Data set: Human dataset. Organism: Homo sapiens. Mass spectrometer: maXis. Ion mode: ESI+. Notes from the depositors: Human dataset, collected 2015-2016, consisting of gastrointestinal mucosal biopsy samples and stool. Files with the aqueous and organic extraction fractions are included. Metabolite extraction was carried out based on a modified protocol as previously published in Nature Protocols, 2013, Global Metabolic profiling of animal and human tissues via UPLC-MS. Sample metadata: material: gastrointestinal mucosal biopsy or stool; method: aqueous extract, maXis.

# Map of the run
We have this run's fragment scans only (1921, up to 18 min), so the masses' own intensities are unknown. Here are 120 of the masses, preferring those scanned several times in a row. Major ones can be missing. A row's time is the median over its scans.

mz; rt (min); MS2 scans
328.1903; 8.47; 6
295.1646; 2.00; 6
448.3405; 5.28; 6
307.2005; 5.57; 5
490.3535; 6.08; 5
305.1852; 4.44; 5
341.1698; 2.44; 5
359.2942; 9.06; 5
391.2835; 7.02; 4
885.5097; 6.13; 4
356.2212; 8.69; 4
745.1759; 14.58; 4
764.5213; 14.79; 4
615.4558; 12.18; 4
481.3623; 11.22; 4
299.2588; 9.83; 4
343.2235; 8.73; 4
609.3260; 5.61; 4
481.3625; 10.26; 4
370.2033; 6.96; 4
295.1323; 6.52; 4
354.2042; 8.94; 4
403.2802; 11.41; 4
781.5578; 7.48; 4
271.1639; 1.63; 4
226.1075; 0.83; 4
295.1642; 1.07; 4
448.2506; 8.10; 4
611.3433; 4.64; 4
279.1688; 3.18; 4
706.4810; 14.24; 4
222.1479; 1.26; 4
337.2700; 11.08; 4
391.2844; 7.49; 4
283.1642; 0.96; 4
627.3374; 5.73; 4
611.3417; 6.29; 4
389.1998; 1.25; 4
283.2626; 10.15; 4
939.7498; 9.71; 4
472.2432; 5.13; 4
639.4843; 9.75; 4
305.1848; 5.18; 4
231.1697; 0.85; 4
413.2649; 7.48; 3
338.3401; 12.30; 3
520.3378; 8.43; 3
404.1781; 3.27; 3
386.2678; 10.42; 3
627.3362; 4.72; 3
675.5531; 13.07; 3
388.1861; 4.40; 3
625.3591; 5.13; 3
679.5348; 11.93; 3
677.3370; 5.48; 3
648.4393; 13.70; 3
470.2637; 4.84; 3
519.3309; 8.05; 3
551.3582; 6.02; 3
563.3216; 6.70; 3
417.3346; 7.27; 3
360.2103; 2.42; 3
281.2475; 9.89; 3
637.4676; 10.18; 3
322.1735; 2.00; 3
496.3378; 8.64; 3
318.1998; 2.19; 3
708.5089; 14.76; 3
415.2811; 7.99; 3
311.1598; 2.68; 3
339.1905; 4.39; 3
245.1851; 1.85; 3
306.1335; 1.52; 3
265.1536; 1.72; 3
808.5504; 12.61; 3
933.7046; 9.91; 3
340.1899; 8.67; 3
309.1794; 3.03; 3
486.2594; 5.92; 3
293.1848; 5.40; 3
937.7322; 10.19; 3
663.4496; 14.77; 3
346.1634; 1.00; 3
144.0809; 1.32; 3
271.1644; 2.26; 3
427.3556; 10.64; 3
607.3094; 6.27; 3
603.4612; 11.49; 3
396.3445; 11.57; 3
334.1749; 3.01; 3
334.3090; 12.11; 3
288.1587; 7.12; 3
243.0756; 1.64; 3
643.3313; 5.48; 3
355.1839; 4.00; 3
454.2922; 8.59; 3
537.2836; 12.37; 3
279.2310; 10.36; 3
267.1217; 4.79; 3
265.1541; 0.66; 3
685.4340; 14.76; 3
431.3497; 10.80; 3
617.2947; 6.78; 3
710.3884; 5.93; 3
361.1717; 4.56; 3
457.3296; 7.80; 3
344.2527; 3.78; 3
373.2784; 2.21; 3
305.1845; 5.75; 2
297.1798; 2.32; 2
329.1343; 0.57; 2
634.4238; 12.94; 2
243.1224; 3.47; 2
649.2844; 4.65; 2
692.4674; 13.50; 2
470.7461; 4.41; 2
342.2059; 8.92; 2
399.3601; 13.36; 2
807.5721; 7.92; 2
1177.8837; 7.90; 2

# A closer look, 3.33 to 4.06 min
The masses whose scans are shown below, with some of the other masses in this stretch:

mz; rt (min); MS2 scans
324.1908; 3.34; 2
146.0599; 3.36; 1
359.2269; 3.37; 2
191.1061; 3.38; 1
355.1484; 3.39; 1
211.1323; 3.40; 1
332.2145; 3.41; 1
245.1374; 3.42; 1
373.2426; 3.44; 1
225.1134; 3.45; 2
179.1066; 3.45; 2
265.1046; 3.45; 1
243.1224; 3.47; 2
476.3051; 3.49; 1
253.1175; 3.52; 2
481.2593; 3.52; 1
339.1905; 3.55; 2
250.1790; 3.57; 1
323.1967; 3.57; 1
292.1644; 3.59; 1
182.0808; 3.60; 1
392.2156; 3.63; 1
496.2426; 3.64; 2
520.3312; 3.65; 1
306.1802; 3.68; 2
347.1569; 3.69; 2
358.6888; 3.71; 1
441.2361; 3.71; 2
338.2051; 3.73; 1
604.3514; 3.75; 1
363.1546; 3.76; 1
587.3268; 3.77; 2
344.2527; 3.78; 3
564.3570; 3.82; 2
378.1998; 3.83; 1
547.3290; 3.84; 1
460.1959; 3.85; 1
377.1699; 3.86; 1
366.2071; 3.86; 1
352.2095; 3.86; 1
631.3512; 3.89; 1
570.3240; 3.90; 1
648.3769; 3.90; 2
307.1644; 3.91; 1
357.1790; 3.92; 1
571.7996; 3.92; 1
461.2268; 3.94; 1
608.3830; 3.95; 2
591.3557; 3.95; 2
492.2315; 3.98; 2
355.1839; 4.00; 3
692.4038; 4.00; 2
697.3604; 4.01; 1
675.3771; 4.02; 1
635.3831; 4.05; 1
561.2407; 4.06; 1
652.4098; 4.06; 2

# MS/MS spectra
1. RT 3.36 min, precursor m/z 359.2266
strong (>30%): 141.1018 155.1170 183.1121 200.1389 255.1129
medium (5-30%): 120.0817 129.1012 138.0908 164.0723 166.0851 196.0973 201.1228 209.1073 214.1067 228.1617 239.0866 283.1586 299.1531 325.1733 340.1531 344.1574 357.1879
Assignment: Tentatively Asn-Ile-Leu, CCC(C)C(NC(=O)C(N)CC(N)=O)C(=O)NC(CC(C)C)C(=O)O or a related isomer (C16H30N4O5, [M+H]+). (p = 0.51).
Peak assignments: 228.1617 C15H20N2+• | 214.1067 C10H16NO4+ (loss of C6H15N3O) | 201.1228 C9H17N2O3+ (loss of C7H14N2O2) | 200.1389 C9H18N3O2+ (loss of C7H13NO3) | 196.0973 C10H14NO3+ (loss of C6H17N3O2) | 183.1121 C9H15N2O2+ (loss of C7H16N2O3) | 166.0851 C7H10N4O+• | 155.1170 C8H15N2O+ | 141.1018 C7H13N2O+ | 138.0908 C8H12NO+ | 129.1012 C6H13N2O+ | 120.0817 C8H10N+

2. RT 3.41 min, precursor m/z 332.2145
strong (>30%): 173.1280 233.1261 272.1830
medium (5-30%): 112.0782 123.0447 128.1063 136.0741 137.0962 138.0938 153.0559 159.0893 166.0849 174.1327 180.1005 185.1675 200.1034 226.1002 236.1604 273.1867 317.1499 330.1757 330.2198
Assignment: By mass alone: 123.0447 C7H7O2+. No confident formula. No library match.

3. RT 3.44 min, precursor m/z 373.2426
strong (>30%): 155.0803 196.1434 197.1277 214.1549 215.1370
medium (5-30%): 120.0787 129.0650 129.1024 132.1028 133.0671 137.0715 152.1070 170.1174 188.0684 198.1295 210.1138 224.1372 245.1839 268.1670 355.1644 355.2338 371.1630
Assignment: Ion C17H33N4O5+, likely [M+H]+ of C17H32N4O5; structure open. This scan alone may not settle the call. (p = 0.81).
Peak assignments: 355.2338 C17H31N4O4+ (loss of H2O) | 214.1549 C10H20N3O2+ (loss of C7H13NO3) | 210.1138 C14H14N2+• | 197.1277 C10H17N2O2+ (loss of C7H16N2O3) | 196.1434 C10H18N3O+ (loss of C7H15NO4) | 170.1174 C9H16NO2+ | 152.1070 C9H14NO+ | 137.0715 C7H9N2O+ | 132.1028 C6H14NO2+ | 129.1024 C6H13N2O+ | 129.0650 C5H9N2O2+

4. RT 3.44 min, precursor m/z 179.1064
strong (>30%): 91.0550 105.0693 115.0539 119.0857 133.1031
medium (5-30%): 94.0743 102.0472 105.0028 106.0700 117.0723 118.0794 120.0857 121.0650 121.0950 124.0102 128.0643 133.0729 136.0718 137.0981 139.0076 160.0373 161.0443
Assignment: The ion is C11H15O2+.

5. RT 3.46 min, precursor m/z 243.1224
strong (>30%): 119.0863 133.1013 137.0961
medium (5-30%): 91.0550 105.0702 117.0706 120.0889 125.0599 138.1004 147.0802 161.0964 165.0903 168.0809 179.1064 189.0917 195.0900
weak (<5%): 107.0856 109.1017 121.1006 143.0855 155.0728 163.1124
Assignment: Ion C12H19O5+, likely [M+H]+ of C12H18O5; structure open. (p = 0.97).
Peak assignments: 189.0917 C12H13O2+ (loss of 3 H2O) | 179.1064 C11H15O2+ (loss of CH2O2 + H2O) | 165.0903 C10H13O2+ (loss of C2H6O3) | 163.1124 C11H15O+ (loss of CH4O4) | 161.0964 C11H13O+ | 147.0802 C10H11O+ | 143.0855 C11H11+ | 137.0961 C9H13O+ (loss of C3H6O4) | 133.1013 C10H13+ (loss of C2H6O5) | 125.0599 C7H9O2+ (loss of C5H10O3) | 121.1006 C9H13+ (loss of C3H6O5) | 119.0863 C9H11+ (loss of C3H8O5) | 117.0706 C9H9+ | 109.1017 C8H13+ (loss of C4H6O5) | 105.0702 C8H9+ (loss of C4H10O5) | 91.0550 C7H7+ (loss of C5H12O5)

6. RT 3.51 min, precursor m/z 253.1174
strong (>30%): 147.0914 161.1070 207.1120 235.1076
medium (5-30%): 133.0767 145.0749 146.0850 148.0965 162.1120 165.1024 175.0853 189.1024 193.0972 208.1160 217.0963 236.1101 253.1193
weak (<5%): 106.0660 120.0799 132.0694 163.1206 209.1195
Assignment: The ion is C12H17N2O4+. (p = 1.00). Likely class: Diazines.
Peak assignments: 253.1193 C12H17N2O4+ (precursor) | 235.1076 C12H15N2O3+ (loss of H2O) | 217.0963 C12H13N2O2+ (loss of 2 H2O) | 207.1120 C11H15N2O2+ (loss of CH2O2) | 193.0972 C10H13N2O2+ (loss of C2H4O2) | 189.1024 C11H13N2O+ (loss of CH2O2 + H2O) | 165.1024 C9H13N2O+ (loss of C3H4O3) | 161.1070 C10H13N2+ (loss of C2H4O4) | 147.0914 C9H11N2+ (loss of C3H6O4) | 133.0767 C8H9N2+ (loss of C4H8O4)

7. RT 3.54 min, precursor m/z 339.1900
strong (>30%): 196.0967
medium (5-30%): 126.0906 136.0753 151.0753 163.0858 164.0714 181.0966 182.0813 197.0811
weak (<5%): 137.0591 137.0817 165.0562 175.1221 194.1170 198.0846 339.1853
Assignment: Best formula C17H26N2O5 as [M+H]+; not identified further.
Peak assignments: 197.0811 C10H13O4+ (loss of C7H14N2O) | 196.0967 C10H14NO3+ (loss of C7H13NO2) | 194.1170 C11H16NO2+ (loss of C6H11NO3) | 182.0813 C9H12NO3+ (loss of C8H15NO2) | 181.0966 C9H13N2O2+ (loss of C8H14O3) | 164.0714 C9H10NO2+ (loss of C8H17NO3) | 163.0858 C9H11N2O+ (loss of C8H16O4) | 151.0753 C9H11O2+ (loss of C8H16N2O3) | 136.0753 C8H10NO+ | 126.0906 C7H12NO+

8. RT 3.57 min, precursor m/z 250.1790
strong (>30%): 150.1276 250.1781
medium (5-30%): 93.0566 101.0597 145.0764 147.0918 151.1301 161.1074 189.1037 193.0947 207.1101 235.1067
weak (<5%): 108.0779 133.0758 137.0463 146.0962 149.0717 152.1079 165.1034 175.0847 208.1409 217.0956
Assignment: The ion is C15H24NO2+. (p = 0.95).
Peak assignments: 250.1781 C15H24NO2+ (precursor) | 150.1276 C10H16N+ (loss of C5H8O2) | 101.0597 C5H9O2+ (loss of C10H15N)
Chance of each structure for C15H23NO2 [M+H]+: N-(4-butylphenyl)-5-hydroxypentanamide, CCCCc1ccc(NC(=O)CCCCO)cc1, p=0.34 | none of these, p=0.66

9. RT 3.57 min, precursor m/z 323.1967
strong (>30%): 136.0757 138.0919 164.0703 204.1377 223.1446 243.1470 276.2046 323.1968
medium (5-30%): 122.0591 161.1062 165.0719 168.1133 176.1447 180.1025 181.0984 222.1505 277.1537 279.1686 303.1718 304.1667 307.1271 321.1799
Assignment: By mass alone: 138.0919 C8H12NO+. Tentative formulas, best first: C17H27N2O4+, score 0.13. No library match.

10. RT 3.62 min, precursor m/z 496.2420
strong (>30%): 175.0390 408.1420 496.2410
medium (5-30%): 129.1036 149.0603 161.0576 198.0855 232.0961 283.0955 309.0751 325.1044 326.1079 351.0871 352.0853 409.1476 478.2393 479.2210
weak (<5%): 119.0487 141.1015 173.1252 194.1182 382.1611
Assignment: Ion C27H34N3O6+, likely [M+H]+ of C27H33N3O6; structure open. (p = 0.75).
Peak assignments: 496.2410 C27H34N3O6+ (precursor) | 408.1420 C23H22NO6+ (loss of C4H12N2) | 351.0871 C20H15O6+ (loss of C7H19N3) | 325.1044 C17H15N3O4+• | 309.0751 C18H13O5+ (loss of C9H21N3O) | 283.0955 C17H15O4+ | 232.0961 C13H14NO3+ | 194.1182 C11H16NO2+ | 175.0390 C10H7O3+ | 161.0576 C8H7N3O+• | 149.0603 C9H9O2+ | 141.1015 C7H13N2O+ | 119.0487 C8H7O+
Chance of each structure for C27H33N3O6 [M+H]+: COc1ccc2cc1Oc1cc(cc(OC)c1O)C=CC(=O)NCCCCNCCCNC(=O)C=C2, p=0.07 | COc1cc2cc(OC)c1C=CC(=O)NCCCCNCCCNC(=O)C=Cc1ccc(O)c(c1)O2, p=0.04 | COc1cc2ccc1Oc1cc(cc(OC)c1O)C=CC(=O)NCCCCNCCCNC(=O)C=C2 (in silico), p=0.04 | none of these, p=0.85

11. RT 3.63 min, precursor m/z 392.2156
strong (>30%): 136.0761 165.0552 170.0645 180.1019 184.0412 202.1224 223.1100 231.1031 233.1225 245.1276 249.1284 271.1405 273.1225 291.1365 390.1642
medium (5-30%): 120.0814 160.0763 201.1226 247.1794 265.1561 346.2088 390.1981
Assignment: By mass alone: 136.0761 C8H10NO+, 120.0814 C8H10N+. Possible markers: 136.0761 (tyrosine immonium), 120.0814 (phenylalanine immonium). No confident formula. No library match.

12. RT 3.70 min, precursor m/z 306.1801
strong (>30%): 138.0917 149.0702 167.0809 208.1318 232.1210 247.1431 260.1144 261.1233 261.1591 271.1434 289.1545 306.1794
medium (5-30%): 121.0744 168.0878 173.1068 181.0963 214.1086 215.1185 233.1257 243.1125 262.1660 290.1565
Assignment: Ion formula probably C16H24N3O3+. (p = 0.86).
Peak assignments: 306.1794 C16H24N3O3+ (precursor) | 289.1545 C16H21N2O3+ (loss of NH3) | 271.1434 C16H19N2O2+ (loss of H2O + NH3) | 262.1660 C15H22N2O2+• | 261.1591 C15H21N2O2+ (loss of CH3NO) | 261.1233 C14H17N2O3+ (loss of C2H7N) | 260.1144 C14H16N2O3+• | 247.1431 C14H19N2O2+ (loss of C2H5NO) | 243.1125 C14H15N2O2+ | 232.1210 C13H16N2O2+• | 215.1185 C13H15N2O+ (loss of C3H9NO2) | 181.0963 C9H13N2O2+ (loss of C7H11NO) | 173.1068 C11H13N2+ (loss of C5H11NO3) | 167.0809 C8H11N2O2+ (loss of C8H13NO) | 149.0702 C8H9N2O+ (loss of C8H15NO2) | 138.0917 C8H12NO+ (loss of C8H12N2O2)

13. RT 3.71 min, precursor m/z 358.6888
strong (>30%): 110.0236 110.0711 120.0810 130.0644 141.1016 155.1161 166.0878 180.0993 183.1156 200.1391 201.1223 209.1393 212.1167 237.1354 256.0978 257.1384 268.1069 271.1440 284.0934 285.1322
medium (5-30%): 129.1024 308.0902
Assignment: By mass alone: 130.0644 C9H8N+, 129.1024 C6H13N2O+, 120.0810 C8H10N+, 110.0711 C5H8N3+, 110.0236 C5H4NO2+. Possible markers: 130.0644 (indole methylene), 120.0810 (phenylalanine immonium), 110.0711 (histidine immonium). No confident formula. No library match.

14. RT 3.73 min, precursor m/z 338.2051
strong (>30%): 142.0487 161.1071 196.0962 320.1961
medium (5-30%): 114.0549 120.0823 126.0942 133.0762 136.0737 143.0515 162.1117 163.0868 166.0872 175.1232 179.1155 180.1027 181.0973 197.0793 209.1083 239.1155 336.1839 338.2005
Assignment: Ion formula probably C15H29N3NaO4+. This spectrum alone may not be enough to confirm it. (p = 0.60).
Peak assignments: 320.1961 C15H27N3NaO3+ (loss of H2O) | 197.0793 C8H14NaO4+ (loss of C7H15N3) | 196.0962 C10H14NO3+ | 181.0973 C9H13N2O2+ | 180.1027 C10H14NO2+ | 179.1155 C8H16N2NaO+ (loss of C7H13NO3) | 175.1232 C11H15N2+ | 166.0872 C9H12NO2+ | 163.0868 C9H11N2O+ | 161.1071 C10H13N2+ | 136.0737 C6H11NNaO+ | 133.0762 C8H9N2+ | 114.0549 C5H8NO2+

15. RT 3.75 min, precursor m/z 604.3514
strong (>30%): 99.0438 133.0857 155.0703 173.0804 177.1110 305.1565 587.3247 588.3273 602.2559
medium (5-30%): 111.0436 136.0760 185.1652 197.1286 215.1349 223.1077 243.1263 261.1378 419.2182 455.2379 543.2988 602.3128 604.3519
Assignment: Ion formula probably C26H54NO14+. This scan alone may not settle the call. (p = 0.76).
Peak assignments: 604.3519 C26H54NO14+ (precursor) | 587.3247 C26H51O14+ (loss of NH3) | 543.2988 C24H47O13+ (loss of C2H7NO) | 243.1263 C15H17NO2+• | 177.1110 C8H17O4+ | 173.0804 C8H13O4+ | 155.0703 C8H11O3+ | 133.0857 C6H13O3+ | 111.0436 C6H7O2+ | 99.0438 C5H7O2+

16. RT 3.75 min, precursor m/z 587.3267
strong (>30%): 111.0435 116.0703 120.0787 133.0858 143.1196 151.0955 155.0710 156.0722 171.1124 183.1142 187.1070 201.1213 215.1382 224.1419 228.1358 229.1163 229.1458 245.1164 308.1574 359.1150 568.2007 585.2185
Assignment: Ion formula probably C26H51O14+. Another ion of the same compound would help confirm this. Much of the strong signal is not assigned to this ion.

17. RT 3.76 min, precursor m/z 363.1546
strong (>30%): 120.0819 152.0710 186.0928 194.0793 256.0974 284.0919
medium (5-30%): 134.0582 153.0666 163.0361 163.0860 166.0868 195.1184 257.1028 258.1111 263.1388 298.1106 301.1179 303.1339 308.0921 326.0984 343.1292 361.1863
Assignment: Ion formula probably C18H23N2O6+. (p = 0.57).
Peak assignments: 303.1339 C16H19N2O4+ (loss of C2H4O2) | 301.1179 C16H17N2O4+ (loss of C2H6O2) | 284.0919 C16H14NO4+ | 263.1388 C14H19N2O3+ (loss of C4H4O3) | 258.1111 C15H16NO3+ (loss of C3H7NO3) | 256.0974 C15H14NO3+ (loss of C3H9NO3) | 166.0868 C9H12NO2+ (loss of C9H11NO4) | 163.0860 C9H11N2O+ | 153.0666 C7H9N2O2+ | 152.0710 C8H10NO2+

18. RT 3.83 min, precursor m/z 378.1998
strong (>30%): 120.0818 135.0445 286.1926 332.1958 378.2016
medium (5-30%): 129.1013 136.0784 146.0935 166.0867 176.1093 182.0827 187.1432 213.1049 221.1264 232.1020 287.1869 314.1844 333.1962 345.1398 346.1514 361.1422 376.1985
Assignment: Ion formula probably C19H28N3O5+. This scan alone may not settle the call. (p = 0.79).
Peak assignments: 346.1514 C18H22N2O5+• | 332.1958 C18H26N3O3+ (loss of CH2O2) | 314.1844 C18H24N3O2+ (loss of CH2O2 + H2O) | 286.1926 C17H24N3O+ (loss of C2H4O4) | 187.1432 C9H19N2O2+ (loss of C10H9NO3) | 182.0827 C12H10N2+• | 166.0867 C9H12NO2+ | 135.0445 C8H7O2+ | 129.1013 C6H13N2O+

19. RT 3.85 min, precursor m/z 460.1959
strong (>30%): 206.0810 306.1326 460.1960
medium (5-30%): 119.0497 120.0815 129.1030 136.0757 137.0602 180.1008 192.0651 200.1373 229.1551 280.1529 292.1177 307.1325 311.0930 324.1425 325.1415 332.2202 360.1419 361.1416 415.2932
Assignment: By mass alone: 129.1030 C6H13N2O+, 120.0815 C8H10N+. Possible markers: 120.0815 (phenylalanine immonium). No confident formula. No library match.

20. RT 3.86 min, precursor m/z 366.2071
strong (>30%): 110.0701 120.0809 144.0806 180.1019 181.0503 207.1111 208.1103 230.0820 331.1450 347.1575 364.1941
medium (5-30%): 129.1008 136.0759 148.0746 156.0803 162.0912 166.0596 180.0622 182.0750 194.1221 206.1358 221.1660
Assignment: By mass alone: 156.0803 C11H10N+, 144.0806 C10H10N+, 136.0759 C8H10NO+, 120.0809 C8H10N+. Possible markers: 136.0759 (tyrosine immonium), 120.0809 (phenylalanine immonium). No confident formula. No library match.

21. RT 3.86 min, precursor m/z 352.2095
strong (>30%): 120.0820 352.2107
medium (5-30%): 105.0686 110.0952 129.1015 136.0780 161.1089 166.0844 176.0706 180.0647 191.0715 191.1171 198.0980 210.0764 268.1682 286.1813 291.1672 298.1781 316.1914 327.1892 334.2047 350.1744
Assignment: Losses from the precursor: 3 H2O to 298.1781. No confident formula. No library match.

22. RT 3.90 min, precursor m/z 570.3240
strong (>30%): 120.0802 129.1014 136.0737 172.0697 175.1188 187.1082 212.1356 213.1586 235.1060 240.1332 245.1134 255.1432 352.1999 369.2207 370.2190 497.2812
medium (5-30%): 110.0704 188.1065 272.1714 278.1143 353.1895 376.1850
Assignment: By mass alone: 120.0802 C8H10N+, 110.0704 C5H8N3+. Possible markers: 120.0802 (phenylalanine immonium), 110.0704 (histidine immonium). No confident formula. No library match.

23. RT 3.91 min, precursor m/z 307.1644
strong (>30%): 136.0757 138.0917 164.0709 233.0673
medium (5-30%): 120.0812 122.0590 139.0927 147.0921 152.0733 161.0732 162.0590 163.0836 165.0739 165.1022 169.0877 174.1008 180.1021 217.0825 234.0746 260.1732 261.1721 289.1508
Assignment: Ion formula probably C16H23N2O4+. (p = 0.83).
Peak assignments: 233.0673 C12H11NO4+• | 180.1021 C10H14NO2+ (loss of C6H9NO2) | 165.1022 C9H13N2O+ (loss of C7H10O3) | 164.0709 C9H10NO2+ (loss of C7H13NO2) | 147.0921 C9H11N2+ (loss of C7H12O4) | 138.0917 C8H12NO+ (loss of C8H11NO3) | 136.0757 C8H10NO+ (loss of C8H13NO3) | 120.0812 C8H10N+ (loss of C8H13NO4)

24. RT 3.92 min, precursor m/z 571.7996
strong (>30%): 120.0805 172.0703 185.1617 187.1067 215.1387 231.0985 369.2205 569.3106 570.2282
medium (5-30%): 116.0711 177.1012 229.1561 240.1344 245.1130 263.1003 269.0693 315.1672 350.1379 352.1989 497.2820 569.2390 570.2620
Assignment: By mass alone: 120.0805 C8H10N+, 116.0711 C5H10NO2+. Possible markers: 120.0805 (phenylalanine immonium). No confident formula. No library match.

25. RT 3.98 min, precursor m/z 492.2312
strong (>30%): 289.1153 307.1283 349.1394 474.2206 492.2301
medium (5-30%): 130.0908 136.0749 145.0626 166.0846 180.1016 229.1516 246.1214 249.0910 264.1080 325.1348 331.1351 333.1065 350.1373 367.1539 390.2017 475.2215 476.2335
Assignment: Losses from the precursor: H2O to 474.2206. Tentative formulas, best first: C22H35N3NaO8+, score 0.15. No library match.

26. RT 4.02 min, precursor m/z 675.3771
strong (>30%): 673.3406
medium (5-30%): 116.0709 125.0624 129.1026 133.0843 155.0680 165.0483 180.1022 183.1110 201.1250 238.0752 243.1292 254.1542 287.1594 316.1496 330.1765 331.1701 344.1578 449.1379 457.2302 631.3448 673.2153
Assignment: By mass alone: 129.1026 C6H13N2O+, 116.0709 C5H10NO2+. No confident formula. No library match.

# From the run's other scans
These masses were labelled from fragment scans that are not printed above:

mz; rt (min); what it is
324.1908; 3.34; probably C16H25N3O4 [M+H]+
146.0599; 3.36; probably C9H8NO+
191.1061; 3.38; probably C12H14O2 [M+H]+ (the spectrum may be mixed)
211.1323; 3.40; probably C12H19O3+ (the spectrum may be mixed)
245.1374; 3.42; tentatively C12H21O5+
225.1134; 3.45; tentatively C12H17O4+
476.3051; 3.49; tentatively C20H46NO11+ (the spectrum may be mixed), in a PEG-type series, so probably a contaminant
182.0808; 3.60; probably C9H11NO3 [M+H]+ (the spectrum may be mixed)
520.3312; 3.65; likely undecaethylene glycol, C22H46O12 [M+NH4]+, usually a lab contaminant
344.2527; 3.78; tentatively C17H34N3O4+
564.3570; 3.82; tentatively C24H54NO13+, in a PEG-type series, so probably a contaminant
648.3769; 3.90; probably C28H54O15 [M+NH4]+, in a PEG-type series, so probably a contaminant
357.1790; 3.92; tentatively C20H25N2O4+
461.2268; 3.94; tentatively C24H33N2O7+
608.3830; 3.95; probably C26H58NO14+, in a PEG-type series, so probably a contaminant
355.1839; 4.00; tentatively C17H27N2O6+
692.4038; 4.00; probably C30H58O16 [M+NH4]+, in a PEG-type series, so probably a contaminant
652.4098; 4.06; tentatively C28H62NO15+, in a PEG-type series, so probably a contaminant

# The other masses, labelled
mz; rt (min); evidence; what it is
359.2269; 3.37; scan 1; tentatively Asn-Ile-Leu or an isomer, C16H30N4O5 [M+H]+
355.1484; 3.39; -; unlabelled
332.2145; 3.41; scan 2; unlabelled
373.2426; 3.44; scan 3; probably C17H32N4O5 [M+H]+
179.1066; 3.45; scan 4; probably C11H15O2+
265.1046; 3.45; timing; probably [M+Na]+ of the molecule that gives 243.1224 (C12H18O5)
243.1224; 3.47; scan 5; probably C12H18O5 [M+H]+
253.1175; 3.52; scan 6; C12H17N2O4+
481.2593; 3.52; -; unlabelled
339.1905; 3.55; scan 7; probably C17H26N2O5 [M+H]+
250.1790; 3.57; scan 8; C15H24NO2+
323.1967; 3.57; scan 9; unlabelled
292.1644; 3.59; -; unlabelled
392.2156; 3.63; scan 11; unlabelled
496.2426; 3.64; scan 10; probably C27H33N3O6 [M+H]+
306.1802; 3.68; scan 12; tentatively C16H24N3O3+
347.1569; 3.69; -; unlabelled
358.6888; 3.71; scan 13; unlabelled
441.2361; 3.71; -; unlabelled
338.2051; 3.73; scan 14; tentatively C15H29N3NaO4+
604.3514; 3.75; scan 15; tentatively C26H54NO14+, in a PEG-type series, so probably a contaminant
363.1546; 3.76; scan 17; tentatively C18H23N2O6+
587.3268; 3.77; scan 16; tentatively C26H51O14+ (the spectrum may be mixed)
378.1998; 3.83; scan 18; tentatively C19H28N3O5+
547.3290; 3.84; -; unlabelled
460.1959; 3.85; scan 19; unlabelled
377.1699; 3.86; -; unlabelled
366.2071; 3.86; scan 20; unlabelled
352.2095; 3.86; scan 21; unlabelled
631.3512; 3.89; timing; probably [M+H]+ of the molecule that gives 648.3769 (C28H54O15), in a PEG-type series, so probably a contaminant
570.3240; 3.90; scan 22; unlabelled
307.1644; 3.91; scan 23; tentatively C16H23N2O4+
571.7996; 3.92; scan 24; unlabelled
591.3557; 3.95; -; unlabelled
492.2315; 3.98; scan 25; unlabelled
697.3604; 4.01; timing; probably [M+Na]+ of the molecule that gives 692.4038 (C30H58O16), in a PEG-type series, so probably a contaminant
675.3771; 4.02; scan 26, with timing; probably [M+H]+ of the molecule that gives 692.4038 (C30H58O16), in a PEG-type series, so probably a contaminant
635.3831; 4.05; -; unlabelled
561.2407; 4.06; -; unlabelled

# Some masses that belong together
- At 3.47 min, 2 masses probably come from one molecule, C12H18O5: 243.1224 [M+H]+ and 265.1046 [M+Na]+.
- At 3.90 min, 2 masses probably come from one molecule, C28H54O15, in a PEG-type series, so probably a contaminant: 648.3769 [M+NH4]+ and 631.3512 [M+H]+.
- At 4.00 min, 3 masses probably come from one molecule, C30H58O16, in a PEG-type series, so probably a contaminant: 692.4038 [M+NH4]+, 675.3771 [M+H]+ and 697.3604 [M+Na]+.